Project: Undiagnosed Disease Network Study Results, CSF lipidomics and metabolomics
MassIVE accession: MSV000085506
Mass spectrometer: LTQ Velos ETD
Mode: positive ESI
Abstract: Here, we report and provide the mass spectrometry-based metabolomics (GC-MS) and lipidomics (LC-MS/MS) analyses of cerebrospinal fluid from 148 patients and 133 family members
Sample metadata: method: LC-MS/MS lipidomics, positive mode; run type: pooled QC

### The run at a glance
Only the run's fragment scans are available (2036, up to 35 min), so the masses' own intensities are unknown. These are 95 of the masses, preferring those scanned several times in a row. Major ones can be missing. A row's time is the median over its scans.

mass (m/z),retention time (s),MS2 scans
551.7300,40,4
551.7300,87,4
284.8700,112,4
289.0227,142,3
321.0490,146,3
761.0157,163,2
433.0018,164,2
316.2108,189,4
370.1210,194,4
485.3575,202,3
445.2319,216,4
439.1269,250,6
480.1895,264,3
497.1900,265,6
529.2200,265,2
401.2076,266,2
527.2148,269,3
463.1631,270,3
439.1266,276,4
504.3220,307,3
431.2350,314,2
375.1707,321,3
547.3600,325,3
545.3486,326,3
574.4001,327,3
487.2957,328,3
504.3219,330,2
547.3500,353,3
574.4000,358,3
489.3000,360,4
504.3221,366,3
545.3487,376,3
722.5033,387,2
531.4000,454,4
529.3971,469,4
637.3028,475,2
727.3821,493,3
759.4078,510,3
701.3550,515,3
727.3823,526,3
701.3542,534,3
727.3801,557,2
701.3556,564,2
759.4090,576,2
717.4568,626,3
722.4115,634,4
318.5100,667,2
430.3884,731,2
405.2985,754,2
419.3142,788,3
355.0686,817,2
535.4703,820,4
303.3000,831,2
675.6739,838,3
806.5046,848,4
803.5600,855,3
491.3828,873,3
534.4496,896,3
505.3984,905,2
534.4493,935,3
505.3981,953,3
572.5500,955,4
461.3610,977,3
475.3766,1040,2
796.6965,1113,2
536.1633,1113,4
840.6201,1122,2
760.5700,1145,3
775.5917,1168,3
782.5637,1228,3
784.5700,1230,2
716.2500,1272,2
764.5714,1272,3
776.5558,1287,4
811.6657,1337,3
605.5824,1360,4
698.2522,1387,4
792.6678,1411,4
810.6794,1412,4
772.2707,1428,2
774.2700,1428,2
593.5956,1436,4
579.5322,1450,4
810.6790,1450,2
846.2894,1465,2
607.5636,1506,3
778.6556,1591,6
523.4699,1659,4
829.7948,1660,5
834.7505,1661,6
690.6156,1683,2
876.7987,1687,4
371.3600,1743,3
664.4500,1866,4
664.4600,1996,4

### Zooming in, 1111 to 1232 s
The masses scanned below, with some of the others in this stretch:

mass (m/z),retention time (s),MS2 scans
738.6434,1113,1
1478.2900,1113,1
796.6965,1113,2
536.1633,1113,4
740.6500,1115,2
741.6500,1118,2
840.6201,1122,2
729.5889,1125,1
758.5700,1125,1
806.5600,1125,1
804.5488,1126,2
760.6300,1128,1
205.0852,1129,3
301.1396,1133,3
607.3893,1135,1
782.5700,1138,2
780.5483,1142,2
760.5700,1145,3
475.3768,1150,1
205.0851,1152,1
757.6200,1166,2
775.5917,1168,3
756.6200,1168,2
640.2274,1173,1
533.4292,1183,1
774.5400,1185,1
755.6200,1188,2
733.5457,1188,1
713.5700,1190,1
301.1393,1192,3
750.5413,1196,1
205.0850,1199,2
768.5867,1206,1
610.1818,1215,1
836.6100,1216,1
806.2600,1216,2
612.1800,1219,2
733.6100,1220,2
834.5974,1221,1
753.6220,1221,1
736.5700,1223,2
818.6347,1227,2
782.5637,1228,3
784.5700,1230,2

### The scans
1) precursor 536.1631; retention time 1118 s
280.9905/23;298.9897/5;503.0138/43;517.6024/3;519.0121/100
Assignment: Likely siloxane background ion. This scan alone may not settle the call.

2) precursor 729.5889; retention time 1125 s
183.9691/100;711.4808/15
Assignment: Tentative composition C41H82N2O6P+. This scan alone may not settle the call. Some main peaks are unassigned, so the spectrum may be mixed.

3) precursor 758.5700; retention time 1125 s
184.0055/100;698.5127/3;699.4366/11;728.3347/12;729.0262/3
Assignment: Tentative composition C42H81NO8P+. Another ion of the same compound would help confirm this.

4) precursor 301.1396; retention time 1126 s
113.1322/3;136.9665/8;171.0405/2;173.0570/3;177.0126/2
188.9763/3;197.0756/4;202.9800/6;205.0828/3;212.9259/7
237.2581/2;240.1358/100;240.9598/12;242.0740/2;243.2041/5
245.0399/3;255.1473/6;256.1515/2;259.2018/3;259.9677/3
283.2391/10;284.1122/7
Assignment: C16H22NaO4+; most likely C16H22O4 as [M+Na]+. No structure assigned. Another ion of the same compound would help confirm this.
Peak assignments:
240.1358 = C13H20O4+•

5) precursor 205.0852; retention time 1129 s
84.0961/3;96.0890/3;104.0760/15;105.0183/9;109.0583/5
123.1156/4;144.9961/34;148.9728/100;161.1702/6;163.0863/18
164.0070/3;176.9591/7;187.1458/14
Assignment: Tentative composition C12H13O3+. This scan alone may not settle the call. Some main peaks are unassigned, so the spectrum may be mixed.

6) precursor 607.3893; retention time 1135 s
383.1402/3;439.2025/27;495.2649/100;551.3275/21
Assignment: C38H56O4P+; most likely C38H55O4P as [M+H]+. No structure assigned.
Ranked candidates for C38H55O4P [M+H]+:
CC(C)(C)c1ccc(OP(=O)(Oc2ccc(C(C)(C)C)cc2C(C)(C)C)Oc2ccc(C(C)(C)C)cc2C(C)(C)C)cc1 (in silico), p=16%
(2-tert-butylphenyl) bis(2,4-ditert-butylphenyl) phosphate, CC(C)(C)c1ccc(OP(=O)(Oc2ccccc2C(C)(C)C)Oc2ccc(C(C)(C)C)cc2C(C)(C)C)c(C(C)(C)C)c1, p=4%
other, p=80%
Peak assignments:
439.2025 = C26H32O4P+ (C12H24 lost)
495.2649 = C30H40O4P+ (C8H16 lost)
551.3275 = C34H48O4P+ (C4H8 lost)

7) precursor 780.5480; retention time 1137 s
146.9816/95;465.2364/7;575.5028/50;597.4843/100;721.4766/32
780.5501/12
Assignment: C42H80NNaO8P+; most likely C42H80NO8P as [M+Na]+. No structure assigned.
Peak assignments:
146.9816 = C2H5NaO4P+
465.2364 = C23H39NaO6P+
575.5028 = C37H67O4+
721.4766 = C39H71NaO8P+ (C3H9N lost)
780.5501 = precursor

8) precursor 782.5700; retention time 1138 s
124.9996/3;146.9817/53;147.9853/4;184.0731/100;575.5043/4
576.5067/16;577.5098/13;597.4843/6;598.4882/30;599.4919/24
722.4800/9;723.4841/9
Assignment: A weak lead: PC 36:4, C44H80NO8P, [M+H]+. This scan alone may not settle the call.
Peak assignments:
184.0731 = C5H15NO4P+

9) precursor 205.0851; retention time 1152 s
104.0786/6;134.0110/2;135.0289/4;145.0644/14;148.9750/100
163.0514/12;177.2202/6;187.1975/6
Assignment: Tentative composition C12H13O3+. This scan alone may not settle the call. Some main peaks are unassigned, so the spectrum may be mixed.

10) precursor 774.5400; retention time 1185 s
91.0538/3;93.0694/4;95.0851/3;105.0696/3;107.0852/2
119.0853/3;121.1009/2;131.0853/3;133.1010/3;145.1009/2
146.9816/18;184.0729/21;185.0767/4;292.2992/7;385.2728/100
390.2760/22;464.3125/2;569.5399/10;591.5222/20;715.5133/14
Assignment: Composition C45H77NO7P+; not identified further.
Peak assignments:
93.0694 = C7H9+
184.0729 = C5H15NO4P+
292.2992 = C20H38N+
385.2728 = C25H37O3+
390.2760 = C20H41NO4P+
591.5222 = C37H69NO4+•

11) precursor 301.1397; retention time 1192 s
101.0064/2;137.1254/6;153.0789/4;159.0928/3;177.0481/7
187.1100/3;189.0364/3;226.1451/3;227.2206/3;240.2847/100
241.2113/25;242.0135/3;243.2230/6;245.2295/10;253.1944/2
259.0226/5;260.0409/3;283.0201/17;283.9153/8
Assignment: Composition C16H22NaO4+; not identified further. Another ion of the same compound would help confirm this.

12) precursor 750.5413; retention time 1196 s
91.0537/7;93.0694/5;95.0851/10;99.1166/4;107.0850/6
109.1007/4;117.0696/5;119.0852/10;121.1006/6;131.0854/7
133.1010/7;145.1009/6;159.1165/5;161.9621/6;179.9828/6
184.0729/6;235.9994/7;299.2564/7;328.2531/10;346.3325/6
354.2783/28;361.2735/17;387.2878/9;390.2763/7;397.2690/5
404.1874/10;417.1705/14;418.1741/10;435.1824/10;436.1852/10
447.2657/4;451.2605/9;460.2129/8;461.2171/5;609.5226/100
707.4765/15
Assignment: Tentative composition C43H77NO7P+.
Peak assignments:
91.0537 = C7H7+
93.0694 = C7H9+
95.0851 = C7H11+
99.1166 = C7H15+
107.0850 = C8H11+
109.1007 = C8H13+
117.0696 = C9H9+
119.0852 = C9H11+
121.1006 = C9H13+
131.0854 = C10H11+
133.1010 = C10H13+
145.1009 = C11H13+
159.1165 = C12H15+
184.0729 = C5H15NO4P+
299.2564 = C18H35O3+
354.2783 = C24H36NO+
361.2735 = C23H37O3+
387.2878 = C25H39O3+
390.2763 = C20H41NO4P+
447.2657 = C26H40O4P+
451.2605 = C25H40O5P+
609.5226 = C41H69O3+ (C2H8NO4P lost)

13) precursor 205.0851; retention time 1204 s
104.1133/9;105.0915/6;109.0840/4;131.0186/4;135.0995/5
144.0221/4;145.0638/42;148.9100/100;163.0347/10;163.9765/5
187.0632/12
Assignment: Tentative composition C12H13O3+. This scan alone may not settle the call. Some main peaks are unassigned, so the spectrum may be mixed.

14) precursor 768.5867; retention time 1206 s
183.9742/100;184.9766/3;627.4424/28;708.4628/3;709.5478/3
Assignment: Tentative composition C44H83NO7P+. This scan alone may not settle the call. Some main peaks are unassigned, so the spectrum may be mixed.

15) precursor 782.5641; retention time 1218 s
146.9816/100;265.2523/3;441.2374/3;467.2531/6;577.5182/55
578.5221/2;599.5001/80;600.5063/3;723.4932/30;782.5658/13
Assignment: [M+Na]+ of PC 34:1, C42H82NO8P.
Peak assignments:
146.9816 = C2H5NaO4P+
467.2531 = C23H41NaO6P+
577.5182 = C37H69O4+
723.4932 = C39H73NaO8P+ (C3H9N lost)
782.5658 = precursor

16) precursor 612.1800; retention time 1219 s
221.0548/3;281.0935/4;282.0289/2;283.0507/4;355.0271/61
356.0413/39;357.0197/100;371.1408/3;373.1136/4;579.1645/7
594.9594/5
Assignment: Likely siloxane background ion. This scan alone may not settle the call.

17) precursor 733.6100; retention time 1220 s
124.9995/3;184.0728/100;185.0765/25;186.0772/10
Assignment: Tentative composition C41H84N2O6P+. What was isolated is the M+2 isotope of that ion.

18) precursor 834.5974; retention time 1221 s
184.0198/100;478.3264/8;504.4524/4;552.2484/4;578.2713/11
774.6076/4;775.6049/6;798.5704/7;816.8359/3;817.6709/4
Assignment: Tentative composition C48H85NO8P+. This scan alone may not settle the call.

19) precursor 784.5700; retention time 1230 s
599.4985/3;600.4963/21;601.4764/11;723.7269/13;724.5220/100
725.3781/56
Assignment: Probably PC 34:1, C42H82NO8P, as [M+Na]+. What was isolated is the M+2 isotope of that ion.

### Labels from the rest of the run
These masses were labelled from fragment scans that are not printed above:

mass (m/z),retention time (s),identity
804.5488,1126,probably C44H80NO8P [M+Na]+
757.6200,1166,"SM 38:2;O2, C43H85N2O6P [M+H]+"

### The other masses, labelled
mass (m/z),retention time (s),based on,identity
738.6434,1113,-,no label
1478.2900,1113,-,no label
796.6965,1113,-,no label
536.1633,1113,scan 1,probably a siloxane background ion
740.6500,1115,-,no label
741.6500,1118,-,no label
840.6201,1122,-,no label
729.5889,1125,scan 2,tentatively C41H82N2O6P+ (the spectrum may be mixed)
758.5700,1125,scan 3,tentatively C42H81NO8P+
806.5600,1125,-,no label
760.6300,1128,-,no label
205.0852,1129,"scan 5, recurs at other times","tentatively C12H13O3+ (the spectrum may be mixed) (perhaps background, or a peak's tail)"
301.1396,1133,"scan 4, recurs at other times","probably C16H22O4 [M+Na]+ (perhaps background, or a peak's tail)"
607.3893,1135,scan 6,probably C38H55O4P [M+H]+
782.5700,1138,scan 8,"tentatively PC 36:4, C44H80NO8P [M+H]+"
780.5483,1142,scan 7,probably C42H80NO8P [M+Na]+
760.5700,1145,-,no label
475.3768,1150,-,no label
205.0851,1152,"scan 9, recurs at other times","tentatively C12H13O3+ (the spectrum may be mixed) (perhaps background, or a peak's tail)"
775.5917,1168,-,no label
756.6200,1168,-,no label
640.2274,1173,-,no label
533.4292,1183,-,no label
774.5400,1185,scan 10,C45H77NO7P+
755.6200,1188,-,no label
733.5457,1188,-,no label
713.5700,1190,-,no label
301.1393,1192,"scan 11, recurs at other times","probably C16H22NaO4+ (perhaps background, or a peak's tail)"
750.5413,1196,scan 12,tentatively C43H77NO7P+
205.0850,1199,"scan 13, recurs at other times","tentatively C12H13O3+ (the spectrum may be mixed) (perhaps background, or a peak's tail)"
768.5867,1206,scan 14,tentatively C44H83NO7P+ (the spectrum may be mixed)
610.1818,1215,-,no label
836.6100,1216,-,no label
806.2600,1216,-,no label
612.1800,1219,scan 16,probably a siloxane background ion
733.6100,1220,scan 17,perhaps an isotope peak of C41H84N2O6P+
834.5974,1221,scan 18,tentatively C48H85NO8P+
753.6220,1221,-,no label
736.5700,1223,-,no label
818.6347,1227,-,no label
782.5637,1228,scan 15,"PC 34:1, C42H82NO8P [M+Na]+"
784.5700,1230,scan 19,perhaps an isotope peak of C42H82NNaO8P+